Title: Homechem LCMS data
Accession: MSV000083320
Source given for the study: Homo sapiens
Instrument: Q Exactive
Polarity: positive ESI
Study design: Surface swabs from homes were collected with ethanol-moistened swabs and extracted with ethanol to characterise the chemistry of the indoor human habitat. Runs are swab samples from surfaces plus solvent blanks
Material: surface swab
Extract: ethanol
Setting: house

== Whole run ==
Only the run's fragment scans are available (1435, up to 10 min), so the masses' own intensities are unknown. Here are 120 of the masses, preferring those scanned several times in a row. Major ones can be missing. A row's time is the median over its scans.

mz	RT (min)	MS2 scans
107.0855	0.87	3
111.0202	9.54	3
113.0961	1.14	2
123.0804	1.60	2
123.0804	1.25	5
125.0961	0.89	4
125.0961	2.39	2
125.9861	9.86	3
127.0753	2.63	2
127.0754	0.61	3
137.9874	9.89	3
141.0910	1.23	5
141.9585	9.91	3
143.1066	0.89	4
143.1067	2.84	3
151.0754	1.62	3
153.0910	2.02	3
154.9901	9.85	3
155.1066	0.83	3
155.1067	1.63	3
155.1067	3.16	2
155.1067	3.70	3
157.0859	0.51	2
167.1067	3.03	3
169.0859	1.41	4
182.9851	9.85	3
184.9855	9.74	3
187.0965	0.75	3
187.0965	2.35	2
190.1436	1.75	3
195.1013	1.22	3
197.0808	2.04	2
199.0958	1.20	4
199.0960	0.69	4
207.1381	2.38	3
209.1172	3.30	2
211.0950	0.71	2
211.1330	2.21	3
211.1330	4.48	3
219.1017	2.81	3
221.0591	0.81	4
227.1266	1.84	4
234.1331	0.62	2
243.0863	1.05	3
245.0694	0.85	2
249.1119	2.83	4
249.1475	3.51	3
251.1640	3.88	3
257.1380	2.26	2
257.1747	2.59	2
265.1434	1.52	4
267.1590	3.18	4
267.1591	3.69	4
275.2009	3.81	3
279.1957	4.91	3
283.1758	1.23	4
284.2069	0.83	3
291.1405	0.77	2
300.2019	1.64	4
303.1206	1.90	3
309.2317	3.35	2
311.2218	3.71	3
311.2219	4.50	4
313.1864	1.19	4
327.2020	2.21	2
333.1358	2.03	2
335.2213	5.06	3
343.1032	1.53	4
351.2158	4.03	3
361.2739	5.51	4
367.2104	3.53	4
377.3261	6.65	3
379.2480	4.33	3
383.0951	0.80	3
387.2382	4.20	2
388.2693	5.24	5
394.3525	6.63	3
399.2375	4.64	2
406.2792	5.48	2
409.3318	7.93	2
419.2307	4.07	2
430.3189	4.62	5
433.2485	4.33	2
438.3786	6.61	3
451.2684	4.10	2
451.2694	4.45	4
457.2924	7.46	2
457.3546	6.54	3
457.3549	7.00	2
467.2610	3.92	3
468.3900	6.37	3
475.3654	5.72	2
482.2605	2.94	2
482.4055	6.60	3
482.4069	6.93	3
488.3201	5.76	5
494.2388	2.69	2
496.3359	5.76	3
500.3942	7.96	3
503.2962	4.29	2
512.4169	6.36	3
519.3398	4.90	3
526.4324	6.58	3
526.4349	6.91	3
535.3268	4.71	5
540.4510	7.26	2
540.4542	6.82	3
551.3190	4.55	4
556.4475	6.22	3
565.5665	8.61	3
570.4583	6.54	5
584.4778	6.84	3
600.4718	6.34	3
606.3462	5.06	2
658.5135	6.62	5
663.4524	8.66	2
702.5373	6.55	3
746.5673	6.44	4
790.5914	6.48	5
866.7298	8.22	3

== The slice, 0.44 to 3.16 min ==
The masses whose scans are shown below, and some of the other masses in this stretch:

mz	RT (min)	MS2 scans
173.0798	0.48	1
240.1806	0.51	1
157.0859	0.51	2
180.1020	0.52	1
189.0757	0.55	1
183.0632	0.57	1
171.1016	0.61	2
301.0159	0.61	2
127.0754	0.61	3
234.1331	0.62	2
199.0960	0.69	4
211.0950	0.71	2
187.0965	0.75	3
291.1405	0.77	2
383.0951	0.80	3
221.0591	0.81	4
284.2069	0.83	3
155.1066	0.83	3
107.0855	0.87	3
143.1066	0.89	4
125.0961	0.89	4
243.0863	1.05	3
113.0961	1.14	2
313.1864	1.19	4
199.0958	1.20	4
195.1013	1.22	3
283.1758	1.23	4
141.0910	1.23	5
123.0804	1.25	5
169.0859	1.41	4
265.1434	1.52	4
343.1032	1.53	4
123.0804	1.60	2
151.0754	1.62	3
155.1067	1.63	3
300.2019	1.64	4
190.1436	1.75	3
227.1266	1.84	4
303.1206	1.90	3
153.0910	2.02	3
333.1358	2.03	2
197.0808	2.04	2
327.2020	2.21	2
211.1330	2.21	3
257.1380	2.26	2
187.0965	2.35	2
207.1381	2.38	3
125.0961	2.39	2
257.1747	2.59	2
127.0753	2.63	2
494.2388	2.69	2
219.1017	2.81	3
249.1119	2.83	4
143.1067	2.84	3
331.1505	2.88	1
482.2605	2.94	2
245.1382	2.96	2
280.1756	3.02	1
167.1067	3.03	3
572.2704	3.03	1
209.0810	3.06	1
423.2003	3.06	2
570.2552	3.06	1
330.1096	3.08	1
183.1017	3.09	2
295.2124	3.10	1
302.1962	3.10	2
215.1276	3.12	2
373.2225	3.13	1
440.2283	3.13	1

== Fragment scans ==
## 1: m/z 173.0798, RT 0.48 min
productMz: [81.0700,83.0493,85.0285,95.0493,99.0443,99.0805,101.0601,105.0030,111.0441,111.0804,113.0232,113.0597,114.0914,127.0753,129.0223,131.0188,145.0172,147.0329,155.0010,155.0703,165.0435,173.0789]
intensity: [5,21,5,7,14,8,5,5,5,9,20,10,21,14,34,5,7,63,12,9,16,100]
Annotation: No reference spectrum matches. No confident formula. Losses from the precursor: H2O to 155.0703, CH2O2 to 127.0753, C2H4O2 to 113.0597, C2H2O3 to 99.0805. Fragments with one fitting formula: 155.0703 C8H11O3+, 127.0753 C7H11O2+, 113.0597 C6H9O2+, 113.0232 C5H5O3+, 111.0804 C7H11O+, 111.0441 C6H7O2+, 101.0601 C5H9O2+, 99.0805 C6H11O+, 99.0443 C5H7O2+, 95.0493 C6H7O+, 85.0285 C4H5O2+, 83.0493 C5H7O+, 81.0700 C6H9+.

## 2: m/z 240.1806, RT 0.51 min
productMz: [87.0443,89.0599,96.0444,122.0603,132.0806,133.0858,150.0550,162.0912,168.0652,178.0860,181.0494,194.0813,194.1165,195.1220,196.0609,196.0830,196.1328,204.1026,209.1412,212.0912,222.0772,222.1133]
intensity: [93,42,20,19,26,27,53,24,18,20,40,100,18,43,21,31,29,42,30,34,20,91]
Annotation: Composition C10H26NO5+; not identified further. A better scan would help confirm this.

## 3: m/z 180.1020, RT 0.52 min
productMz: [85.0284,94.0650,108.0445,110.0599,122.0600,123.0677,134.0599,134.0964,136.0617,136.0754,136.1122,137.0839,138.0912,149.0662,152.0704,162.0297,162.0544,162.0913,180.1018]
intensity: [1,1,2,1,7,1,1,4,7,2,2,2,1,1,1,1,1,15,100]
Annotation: Likely formula C10H13NO2 ([M+H]+, ion C10H14NO2+). Confidence 0.75.
Peaks:
  85.0284: C4H5O2+ (loss of C6H9N)
  94.0650: C6H8N+ (loss of C4H6O2)
  108.0445: C6H6NO+ (loss of C4H8O)
  110.0599: C6H8NO+ (loss of C4H6O)
  122.0600: C7H8NO+ (loss of C3H6O)
  134.0599: C8H8NO+ (loss of C2H6O)
  134.0964: C9H12N+ (loss of CH2O2)
  136.0754: C8H10NO+ (loss of C2H4O)
  136.1122: C9H14N+ (loss of CO2)
  137.0839: C8H11NO+•
  138.0912: C8H12NO+ (loss of C2H2O)
  152.0704: C8H10NO2+ (loss of C2H4)
  162.0913: C10H12NO+ (loss of H2O)
  180.1018: precursor
Ranked candidates for C10H13NO2 [M+H]+:
  Maltoxazine, O=C1CCC2=C1N1CCCC1OC2 (0.06)
  CC(O)=C1CC(=O)C2=C1CCCN2 (0.04)
  none of these (0.90)

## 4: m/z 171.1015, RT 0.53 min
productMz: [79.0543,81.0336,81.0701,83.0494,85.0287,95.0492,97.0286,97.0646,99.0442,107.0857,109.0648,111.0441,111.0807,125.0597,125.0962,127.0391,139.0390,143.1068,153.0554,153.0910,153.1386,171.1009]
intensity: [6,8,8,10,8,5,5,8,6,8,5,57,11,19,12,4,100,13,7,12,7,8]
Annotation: Likely formula C9H14O3 ([M+H]+, ion C9H15O3+). Confidence 0.81.
Peaks:
  79.0543: C6H7+ (loss of C3H8O3)
  81.0336: C5H5O+ (loss of C4H10O2)
  81.0701: C6H9+ (loss of C3H6O3)
  83.0494: C5H7O+ (loss of C4H8O2)
  85.0287: C4H5O2+ (loss of C5H10O)
  95.0492: C6H7O+ (loss of C3H8O2)
  97.0286: C5H5O2+ (loss of C4H10O)
  97.0646: C6H9O+ (loss of C3H6O2)
  99.0442: C5H7O2+ (loss of C4H8O)
  107.0857: C8H11+ (loss of CH2O2 + H2O)
  109.0648: C7H9O+ (loss of C2H6O2)
  111.0441: C6H7O2+ (loss of C3H8O)
  111.0807: C7H11O+ (loss of C2H4O2)
  125.0597: C7H9O2+ (loss of C2H6O)
  127.0391: C6H7O3+ (loss of C3H8)
  143.1068: C8H15O2+ (loss of CO)
  153.0910: C9H13O2+ (loss of H2O)
  171.1009: precursor

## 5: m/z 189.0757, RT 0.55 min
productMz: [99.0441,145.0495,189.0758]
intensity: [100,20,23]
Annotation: Best ion formula, uncertain: C8H13O5+. Confidence 0.76.
Peaks:
  99.0441: C5H7O2+ (loss of C3H6O3)
  145.0495: C6H9O4+ (loss of C2H4O)
  189.0758: precursor

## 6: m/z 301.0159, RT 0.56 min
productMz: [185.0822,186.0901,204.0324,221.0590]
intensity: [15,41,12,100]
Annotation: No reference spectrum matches. Tentative formulas, best first: C10H10ClN4O3S+ 0.41. Losses from the precursor: SO3 to 221.0590.

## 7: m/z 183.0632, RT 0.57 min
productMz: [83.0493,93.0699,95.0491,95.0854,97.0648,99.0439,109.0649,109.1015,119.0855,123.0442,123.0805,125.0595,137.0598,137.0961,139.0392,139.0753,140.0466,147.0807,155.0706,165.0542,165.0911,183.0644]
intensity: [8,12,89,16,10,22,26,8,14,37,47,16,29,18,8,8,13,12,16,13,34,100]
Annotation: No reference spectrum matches. No confident formula. Fragments with one fitting formula: 139.0392 C7H7O3+, 125.0595 C7H9O2+, 123.0805 C8H11O+, 99.0439 C5H7O2+, 97.0648 C6H9O+, 95.0854 C7H11+, 95.0491 C6H7O+, 93.0699 C7H9+, 83.0493 C5H7O+.

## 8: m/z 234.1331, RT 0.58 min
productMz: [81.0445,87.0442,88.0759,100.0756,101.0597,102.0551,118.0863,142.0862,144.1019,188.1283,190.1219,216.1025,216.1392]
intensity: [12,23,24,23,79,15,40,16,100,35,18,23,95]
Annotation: Best ion formula, uncertain: C10H20NO5+. Confidence 0.79.
Peaks:
  87.0442: C4H7O2+
  88.0759: C4H10NO+
  100.0756: C5H10NO+
  101.0597: C5H9O2+
  102.0551: C4H8NO2+
  118.0863: C5H12NO2+
  142.0862: C7H12NO2+ (loss of C3H8O3)
  144.1019: C7H14NO2+ (loss of C3H6O3)
  188.1283: C9H18NO3+ (loss of CH2O2)

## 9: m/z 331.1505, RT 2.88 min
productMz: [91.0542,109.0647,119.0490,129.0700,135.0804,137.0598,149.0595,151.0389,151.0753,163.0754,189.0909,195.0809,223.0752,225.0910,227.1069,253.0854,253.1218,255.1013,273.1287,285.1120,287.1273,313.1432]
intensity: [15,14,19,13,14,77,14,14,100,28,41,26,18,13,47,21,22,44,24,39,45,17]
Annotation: Best ion formula, uncertain: C17H24NaO5+. Another ion of the same compound would help confirm this. Confidence 0.50.
Peaks:
  91.0542: C7H7+
  109.0647: C7H9O+
  119.0490: C8H7O+
  129.0700: C10H9+
  135.0804: C9H11O+
  137.0598: C8H9O2+
  149.0595: C9H9O2+
  151.0389: C8H7O3+
  151.0753: C9H11O2+
  163.0754: C10H11O2+
  189.0909: C12H13O2+
  195.0809: C14H11O+
  225.0910: C15H13O2+
  227.1069: C15H15O2+
  253.1218: C17H17O2+

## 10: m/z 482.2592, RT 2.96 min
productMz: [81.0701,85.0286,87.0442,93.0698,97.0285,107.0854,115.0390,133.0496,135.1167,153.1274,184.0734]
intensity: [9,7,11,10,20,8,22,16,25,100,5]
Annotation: Likely formula C21H36O11 ([M+NH4]+, ion C21H40NO11+). Confidence 0.97.
Peaks:
  81.0701: C6H9+
  85.0286: C4H5O2+
  87.0442: C4H7O2+
  93.0698: C7H9+
  97.0285: C5H5O2+
  107.0854: C8H11+
  115.0390: C5H7O3+
  133.0496: C5H9O4+
  135.1167: C10H15+
  153.1274: C10H17O+
Ranked candidates for C21H36O11 [M+NH4]+:
  C=CC1(C)CCC(C(C)(C)OC2OC(COC3OCC(O)(CO)C3O)C(O)C(O)C2O)O1 (0.13)
  CC1(C)C2CCC(O)(COC3OC(COC4OCC(O)(CO)C4O)C(O)C(O)C3O)C1C2 (0.04)
  CC1(C)OC2(C)CCC1CC2OC1OC(COC2OCC(O)(CO)C2O)C(O)C(O)C1O (0.04)
  Linalool oxide D 3-[apiosyl-(1->6)-glucoside], C=CC1(C)CCC(OC2OC(COC3OCC(O)(CO)C3O)C(O)C(O)C2O)C(C)(C)O1 (0.04)
  none of these (0.75)

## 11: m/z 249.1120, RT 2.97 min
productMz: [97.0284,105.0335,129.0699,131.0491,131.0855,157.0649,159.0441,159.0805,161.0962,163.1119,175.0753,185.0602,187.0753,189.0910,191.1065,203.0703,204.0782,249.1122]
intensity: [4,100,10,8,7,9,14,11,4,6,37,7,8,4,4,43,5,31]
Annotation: Composition C14H17O4+; not identified further. Confidence 1.00.
Peaks:
  97.0284: C5H5O2+
  105.0335: C7H5O+
  129.0699: C10H9+
  131.0491: C9H7O+
  131.0855: C10H11+
  157.0649: C11H9O+ (loss of C3H8O3)
  159.0441: C10H7O2+ (loss of C4H10O2)
  159.0805: C11H11O+ (loss of C3H6O3)
  161.0962: C11H13O+ (loss of C3H4O3)
  163.1119: C11H15O+ (loss of C3H2O3)
  175.0753: C11H11O2+ (loss of C3H6O2)
  185.0602: C12H9O2+
  187.0753: C12H11O2+ (loss of C2H6O2)
  189.0910: C12H13O2+ (loss of C2H4O2)
  191.1065: C12H15O2+ (loss of C2H2O2)
  203.0703: C12H11O3+ (loss of C2H6O)
  249.1122: precursor

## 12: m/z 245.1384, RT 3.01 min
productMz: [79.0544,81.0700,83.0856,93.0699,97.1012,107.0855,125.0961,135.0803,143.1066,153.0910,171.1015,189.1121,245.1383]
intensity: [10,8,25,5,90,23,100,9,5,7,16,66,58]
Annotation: Level 3: related to the [M+H]+ ion of Diethyl 2-methyl-3-oxosuccinate, CCOC(=O)C(=O)C(C)C(=O)OCC, with +C3H6 (+42.0470 Da). (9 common, 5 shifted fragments) That gives C12H20O5 ([M+H]+). The scaffold is a hypothesis.
Peaks:
  79.0544: C6H7+
  81.0700: C6H9+
  83.0856: C6H11+
  93.0699: C7H9+
  97.1012: C7H13+
  107.0855: C8H11+
  135.0803: C9H11O+
  153.0910: C9H13O2+ (loss of C3H8O3)
  171.1015: C9H15O3+ (loss of C3H6O2)
  189.1121: C9H17O4+ (loss of C3H4O)
  245.1383: precursor

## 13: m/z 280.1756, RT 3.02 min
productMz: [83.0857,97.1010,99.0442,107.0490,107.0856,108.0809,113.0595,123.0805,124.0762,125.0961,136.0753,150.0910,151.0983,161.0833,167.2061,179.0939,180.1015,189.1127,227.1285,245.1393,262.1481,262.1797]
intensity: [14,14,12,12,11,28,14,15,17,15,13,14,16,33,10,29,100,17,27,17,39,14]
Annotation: Best ion formula, uncertain: C12H26NO6+. Confidence 0.84.
Peaks:
  83.0857: C6H11+
  97.1010: C7H13+
  99.0442: C5H7O2+
  107.0490: C7H7O+
  107.0856: C8H11+
  113.0595: C6H9O2+
  123.0805: C8H11O+
  150.0910: C9H12NO+
  151.0983: C9H13NO+•
  161.0833: C10H11NO+•
  179.0939: C10H13NO2+•
  180.1015: C10H14NO2+
  189.1127: C9H17O4+ (loss of C3H9NO2)
  227.1285: C12H19O4+ (loss of 2 H2O + NH3)
  245.1393: C12H21O5+ (loss of H2O + NH3)

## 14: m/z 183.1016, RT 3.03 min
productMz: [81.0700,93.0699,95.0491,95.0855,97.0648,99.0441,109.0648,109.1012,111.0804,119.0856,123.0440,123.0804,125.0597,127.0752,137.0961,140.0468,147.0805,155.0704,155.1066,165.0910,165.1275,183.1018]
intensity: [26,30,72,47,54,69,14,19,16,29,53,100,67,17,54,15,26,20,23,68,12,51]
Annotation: Composition C10H15O3+; not identified further. Confidence 1.00.
Peaks:
  81.0700: C6H9+
  93.0699: C7H9+ (loss of C3H6O3)
  95.0491: C6H7O+ (loss of C4H8O2)
  95.0855: C7H11+ (loss of C3H4O3)
  97.0648: C6H9O+ (loss of C4H6O2)
  99.0441: C5H7O2+ (loss of C5H8O)
  109.0648: C7H9O+ (loss of C3H6O2)
  109.1012: C8H13+ (loss of C2H2O3)
  111.0804: C7H11O+ (loss of C3H4O2)
  119.0856: C9H11+ (loss of CH2O2 + H2O)
  123.0440: C7H7O2+ (loss of C3H8O)
  123.0804: C8H11O+ (loss of C2H4O2)
  125.0597: C7H9O2+ (loss of C3H6O)
  127.0752: C7H11O2+ (loss of C3H4O)
  137.0961: C9H13O+ (loss of CH2O2)
  140.0468: C7H8O3+•
  147.0805: C10H11O+ (loss of 2 H2O)
  155.0704: C8H11O3+ (loss of C2H4)
  155.1066: C9H15O2+ (loss of CO)
  165.0910: C10H13O2+ (loss of H2O)
  183.1018: precursor

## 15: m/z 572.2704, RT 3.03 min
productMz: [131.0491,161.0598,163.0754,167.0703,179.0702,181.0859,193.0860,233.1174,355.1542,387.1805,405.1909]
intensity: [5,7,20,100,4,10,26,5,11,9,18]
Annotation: Tentatively Ssioriside, COc1cc(CC(CO)C(COC2OCC(O)C(O)C2O)Cc2cc(OC)c(O)c(OC)c2)cc(OC)c1O or a related isomer (C27H38O12, [M+NH4]+). Confidence 0.69. Likely class: Lignan glycosides.
Peaks:
  131.0491: C9H7O+
  161.0598: C10H9O2+
  163.0754: C10H11O2+
  167.0703: C9H11O3+
  179.0702: C10H11O3+
  181.0859: C10H13O3+
  193.0860: C11H13O3+
  233.1174: C14H17O3+
  405.1909: C22H29O7+

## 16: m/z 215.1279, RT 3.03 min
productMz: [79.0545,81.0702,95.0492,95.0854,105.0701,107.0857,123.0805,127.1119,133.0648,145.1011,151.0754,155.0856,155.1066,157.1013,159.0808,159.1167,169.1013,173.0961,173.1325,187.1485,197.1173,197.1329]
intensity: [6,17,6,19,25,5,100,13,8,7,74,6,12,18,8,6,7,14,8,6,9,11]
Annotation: Likely formula C11H18O4 ([M+H]+, ion C11H19O4+). Confidence 0.94.
Peaks:
  79.0545: C6H7+
  81.0702: C6H9+
  95.0492: C6H7O+
  95.0854: C7H11+
  105.0701: C8H9+
  107.0857: C8H11+
  123.0805: C8H11O+ (loss of C3H8O3)
  127.1119: C8H15O+ (loss of C3H4O3)
  133.0648: C9H9O+
  151.0754: C9H11O2+
  155.1066: C9H15O2+ (loss of C2H4O2)
  197.1173: C11H17O3+ (loss of H2O)

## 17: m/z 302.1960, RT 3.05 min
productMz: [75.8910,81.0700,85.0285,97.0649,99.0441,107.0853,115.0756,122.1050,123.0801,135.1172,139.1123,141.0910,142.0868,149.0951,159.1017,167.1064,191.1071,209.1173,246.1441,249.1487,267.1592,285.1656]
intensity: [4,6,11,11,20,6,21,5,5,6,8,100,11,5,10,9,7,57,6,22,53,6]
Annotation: Best ion formula, uncertain: C15H28NO5+. Confidence 0.81.
Peaks:
  81.0700: C6H9+
  85.0285: C4H5O2+
  97.0649: C6H9O+
  99.0441: C5H7O2+
  107.0853: C8H11+
  115.0756: C6H11O2+
  123.0801: C8H11O+
  135.1172: C10H15+
  139.1123: C9H15O+
  141.0910: C8H13O2+
  149.0951: C10H13O+
  159.1017: C8H15O3+
  167.1064: C10H15O2+
  191.1071: C12H15O2+
  209.1173: C12H17O3+
  249.1487: C15H21O3+ (loss of 2 H2O + NH3)
  267.1592: C15H23O4+ (loss of H2O + NH3)

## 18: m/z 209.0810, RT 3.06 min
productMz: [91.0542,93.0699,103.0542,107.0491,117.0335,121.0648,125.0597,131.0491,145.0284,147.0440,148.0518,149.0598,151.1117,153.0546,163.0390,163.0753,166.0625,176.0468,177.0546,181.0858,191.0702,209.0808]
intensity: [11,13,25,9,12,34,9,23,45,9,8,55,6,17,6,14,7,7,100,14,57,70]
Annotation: [M+H]+ of C11H12O4; best candidate, uncertain: Sinapaldehyde, COc1cc(C=CC=O)cc(OC)c1O. Confidence 0.64.
Peaks:
  91.0542: C7H7+
  93.0699: C7H9+
  103.0542: C8H7+
  107.0491: C7H7O+
  117.0335: C8H5O+ (loss of C3H8O3)
  121.0648: C8H9O+ (loss of C3H4O3)
  125.0597: C7H9O2+ (loss of C4H4O2)
  131.0491: C9H7O+ (loss of C2H6O3)
  145.0284: C9H5O2+
  147.0440: C9H7O2+ (loss of C2H6O2)
  149.0598: C9H9O2+ (loss of C2H4O2)
  153.0546: C8H9O3+ (loss of C3H4O)
  163.0390: C9H7O3+ (loss of C2H6O)
  163.0753: C10H11O2+ (loss of CH2O2)
  177.0546: C10H9O3+ (loss of CH4O)
  181.0858: C10H13O3+ (loss of CO)
  191.0702: C11H11O3+ (loss of H2O)
  209.0808: precursor
Ranked candidates for C11H12O4 [M+H]+:
  Sinapaldehyde, COc1cc(C=CC=O)cc(OC)c1O (0.64)
  6,8-dimethoxy-2H-chromen-7-ol, COc1cc2c(c(OC)c1O)OCC=C2 (0.05)
  C=CCC1=CC(=O)C(OC)=C(OC)C1=O (in silico) (0.03)
  none of these (0.28)

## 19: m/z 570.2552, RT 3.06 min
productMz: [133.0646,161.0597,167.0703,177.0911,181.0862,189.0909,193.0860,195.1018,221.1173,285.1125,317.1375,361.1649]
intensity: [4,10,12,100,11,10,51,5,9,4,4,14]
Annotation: Tentatively COc1cc(C2Oc3c(OC)cc(CCCO)cc3C2COC2OC(CO)C(O)C(O)C2O)cc(OC)c1O or a related isomer (C27H36O12, [M+NH4]+). Confidence 0.52. Likely class: 2-arylbenzofuran flavonoids.
Peaks:
  133.0646: C9H9O+
  161.0597: C10H9O2+
  167.0703: C9H11O3+
  177.0911: C11H13O2+
  181.0862: C10H13O3+
  189.0909: C12H13O2+
  193.0860: C11H13O3+
  195.1018: C11H15O3+
  221.1173: C13H17O3+
  285.1125: C17H17O4+
  317.1375: C18H21O5+
  361.1649: C20H25O6+
Ranked candidates for C27H36O12 [M+NH4]+:
  COc1cc(C2Oc3c(OC)cc(CCCO)cc3C2COC2OC(CO)C(O)C(O)C2O)cc(OC)c1O (0.25)
  none of these (0.75)

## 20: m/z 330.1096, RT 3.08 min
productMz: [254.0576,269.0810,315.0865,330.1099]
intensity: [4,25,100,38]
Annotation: Reads as metal adduct ion. Confidence 0.59.

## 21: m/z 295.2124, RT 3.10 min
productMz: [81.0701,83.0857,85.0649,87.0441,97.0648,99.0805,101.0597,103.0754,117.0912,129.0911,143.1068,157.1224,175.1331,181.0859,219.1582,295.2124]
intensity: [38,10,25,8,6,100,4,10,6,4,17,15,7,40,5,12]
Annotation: Best ion formula, uncertain: C14H31O6+. A better scan would help confirm this. Confidence 0.55.
Peaks:
  81.0701: C6H9+
  83.0857: C6H11+
  85.0649: C5H9O+
  87.0441: C4H7O2+
  97.0648: C6H9O+
  99.0805: C6H11O+
  101.0597: C5H9O2+
  103.0754: C5H11O2+
  117.0912: C6H13O2+
  129.0911: C7H13O2+
  143.1068: C8H15O2+
  157.1224: C9H17O2+
  175.1331: C9H19O3+
  219.1582: C11H23O4+ (loss of C3H8O2)
  295.2124: precursor

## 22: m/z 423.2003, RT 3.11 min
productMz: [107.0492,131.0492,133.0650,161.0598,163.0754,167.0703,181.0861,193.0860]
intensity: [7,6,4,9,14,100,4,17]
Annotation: [M+H]+ of C22H30O8; best candidate, uncertain: 5,5'-Dimethoxysecoisolariciresinol, COc1cc(CC(CO)C(CO)Cc2cc(OC)c(O)c(OC)c2)cc(OC)c1O. Confidence 0.56. Likely class: Dibenzylbutane lignans.
Peaks:
  107.0492: C7H7O+
  131.0492: C9H7O+
  133.0650: C9H9O+
  161.0598: C10H9O2+
  163.0754: C10H11O2+
  167.0703: C9H11O3+
  181.0861: C10H13O3+
  193.0860: C11H13O3+
Ranked candidates for C22H30O8 [M+H]+:
  5,5'-Dimethoxysecoisolariciresinol, COc1cc(CC(CO)C(CO)Cc2cc(OC)c(O)c(OC)c2)cc(OC)c1O (0.56)
  COc1cc(CC(O)C(O)CC(O)CCc2cc(OC)c(O)c(OC)c2)ccc1O (0.04)
  none of these (0.40)

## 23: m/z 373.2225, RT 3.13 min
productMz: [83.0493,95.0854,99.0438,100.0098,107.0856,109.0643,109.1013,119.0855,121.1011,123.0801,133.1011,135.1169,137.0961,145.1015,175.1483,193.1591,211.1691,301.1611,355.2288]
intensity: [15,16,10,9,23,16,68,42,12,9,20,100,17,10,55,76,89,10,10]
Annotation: Likely formula C19H32O7 ([M+H]+, ion C19H33O7+). Confidence 0.95. Likely class: Fatty Acyls.
Peaks:
  83.0493: C5H7O+
  95.0854: C7H11+
  99.0438: C5H7O2+
  107.0856: C8H11+
  109.0643: C7H9O+
  109.1013: C8H13+
  119.0855: C9H11+
  123.0801: C8H11O+
  133.1011: C10H13+
  135.1169: C10H15+
  137.0961: C9H13O+
  145.1015: C11H13+
  175.1483: C13H19+
  193.1591: C13H21O+
  211.1691: C13H23O2+
Ranked candidates for C19H32O7 [M+H]+:
  CC1=CC(=O)CC(C)(C)C1CCC(C)OC1OC(CO)C(O)C(O)C1O (0.12)
  none of these (0.88)

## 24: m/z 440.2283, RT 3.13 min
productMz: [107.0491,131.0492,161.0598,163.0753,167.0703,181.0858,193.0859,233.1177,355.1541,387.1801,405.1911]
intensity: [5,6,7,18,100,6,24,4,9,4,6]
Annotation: Comes out with scan 22, and the two masses fit one molecule, C22H30O8, as [M+H]+ there and [M+NH4]+ here. [M+NH4]+ of C22H30O8; best candidate, uncertain: 5,5'-Dimethoxysecoisolariciresinol, COc1cc(CC(CO)C(CO)Cc2cc(OC)c(O)c(OC)c2)cc(OC)c1O. Confidence 0.54. Likely class: Dibenzylbutane lignans.
Peaks:
  107.0491: C7H7O+
  131.0492: C9H7O+
  161.0598: C10H9O2+
  163.0753: C10H11O2+
  167.0703: C9H11O3+
  181.0858: C10H13O3+
  193.0859: C11H13O3+
  233.1177: C14H17O3+
  355.1541: C21H23O5+
  387.1801: C22H27O6+ (loss of 2 H2O + NH3)
  405.1911: C22H29O7+ (loss of H2O + NH3)
Ranked candidates for C22H30O8 [M+NH4]+:
  5,5'-Dimethoxysecoisolariciresinol, COc1cc(CC(CO)C(CO)Cc2cc(OC)c(O)c(OC)c2)cc(OC)c1O (0.54)
  none of these (0.46)

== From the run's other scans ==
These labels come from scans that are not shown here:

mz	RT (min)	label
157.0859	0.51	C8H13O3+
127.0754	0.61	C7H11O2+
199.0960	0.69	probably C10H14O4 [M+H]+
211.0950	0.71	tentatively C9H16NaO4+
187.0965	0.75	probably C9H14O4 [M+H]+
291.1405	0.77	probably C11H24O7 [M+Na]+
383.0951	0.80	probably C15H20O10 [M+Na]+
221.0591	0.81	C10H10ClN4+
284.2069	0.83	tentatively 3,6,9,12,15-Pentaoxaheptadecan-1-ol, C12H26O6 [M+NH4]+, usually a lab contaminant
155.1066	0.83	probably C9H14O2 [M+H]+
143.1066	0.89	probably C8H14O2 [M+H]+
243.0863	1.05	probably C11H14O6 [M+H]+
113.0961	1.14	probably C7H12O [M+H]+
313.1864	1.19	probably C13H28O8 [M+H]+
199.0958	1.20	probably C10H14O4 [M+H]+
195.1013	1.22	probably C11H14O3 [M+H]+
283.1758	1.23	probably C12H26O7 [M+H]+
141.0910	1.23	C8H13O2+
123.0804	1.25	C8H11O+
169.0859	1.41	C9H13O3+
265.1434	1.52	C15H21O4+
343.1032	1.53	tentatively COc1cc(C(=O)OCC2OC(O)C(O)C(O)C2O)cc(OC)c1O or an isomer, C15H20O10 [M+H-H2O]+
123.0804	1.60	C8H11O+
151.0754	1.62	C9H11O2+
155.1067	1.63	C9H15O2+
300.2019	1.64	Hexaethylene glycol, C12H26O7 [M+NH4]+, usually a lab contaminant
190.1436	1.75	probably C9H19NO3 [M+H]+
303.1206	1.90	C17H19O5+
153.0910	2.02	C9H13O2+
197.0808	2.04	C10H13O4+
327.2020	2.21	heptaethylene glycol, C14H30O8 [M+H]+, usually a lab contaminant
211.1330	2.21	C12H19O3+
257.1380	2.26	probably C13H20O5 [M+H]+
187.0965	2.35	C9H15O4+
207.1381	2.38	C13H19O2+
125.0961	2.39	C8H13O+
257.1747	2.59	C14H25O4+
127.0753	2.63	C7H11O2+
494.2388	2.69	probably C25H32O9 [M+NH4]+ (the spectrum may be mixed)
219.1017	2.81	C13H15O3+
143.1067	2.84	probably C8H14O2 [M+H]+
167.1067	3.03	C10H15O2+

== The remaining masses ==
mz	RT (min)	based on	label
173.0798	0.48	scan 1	unknown
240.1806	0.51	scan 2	probably C10H26NO5+
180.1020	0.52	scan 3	probably C10H13NO2 [M+H]+
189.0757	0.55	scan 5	tentatively C8H13O5+
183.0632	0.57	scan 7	unknown
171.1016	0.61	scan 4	probably C9H14O3 [M+H]+
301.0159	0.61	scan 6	unknown
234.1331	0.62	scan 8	tentatively C10H20NO5+
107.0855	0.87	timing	probably [M+H-2H2O]+ of the molecule that gives 143.1066 (C8H14O2)
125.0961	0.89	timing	probably [M+H-H2O]+ of the molecule that gives 143.1066 (C8H14O2)
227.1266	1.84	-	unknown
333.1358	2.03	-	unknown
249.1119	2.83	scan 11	C14H17O4+
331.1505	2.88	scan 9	tentatively C17H24NaO5+
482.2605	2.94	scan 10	probably C21H36O11 [M+NH4]+
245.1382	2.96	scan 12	probably C12H20O5 [M+H]+
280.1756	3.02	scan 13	tentatively C12H26NO6+
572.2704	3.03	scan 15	tentatively Ssioriside or an isomer, C27H38O12 [M+NH4]+
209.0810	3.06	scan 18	tentatively Sinapaldehyde, C11H12O4 [M+H]+
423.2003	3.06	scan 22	tentatively 5,5'-Dimethoxysecoisolariciresinol, C22H30O8 [M+H]+
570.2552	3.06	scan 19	tentatively COc1cc(C2Oc3c(OC)cc(CCCO)cc3C2COC2OC(CO)C(O)C(O)C2O)cc(OC)c1O or an isomer, C27H36O12 [M+NH4]+
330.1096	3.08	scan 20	probably a metal adduct ion
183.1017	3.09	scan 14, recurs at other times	C10H15O3+ (perhaps background, or a peak's tail)
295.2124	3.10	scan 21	tentatively C14H31O6+
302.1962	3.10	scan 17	tentatively C15H28NO5+
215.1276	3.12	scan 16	probably C11H18O4 [M+H]+
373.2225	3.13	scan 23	probably C19H32O7 [M+H]+
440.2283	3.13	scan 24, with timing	probably [M+NH4]+ of the molecule that gives 423.2003 (tentatively 5,5'-Dimethoxysecoisolariciresinol)

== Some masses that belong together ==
- At 0.89 min, 3 masses probably come from one molecule, C8H14O2: 143.1066 [M+H]+, 125.0961 [M+H-H2O]+ and 107.0855 [M+H-2H2O]+.
- At 3.06 min, 2 masses probably come from one molecule, tentatively 5,5'-Dimethoxysecoisolariciresinol (C22H30O8): 423.2003 [M+H]+ and 440.2283 [M+NH4]+.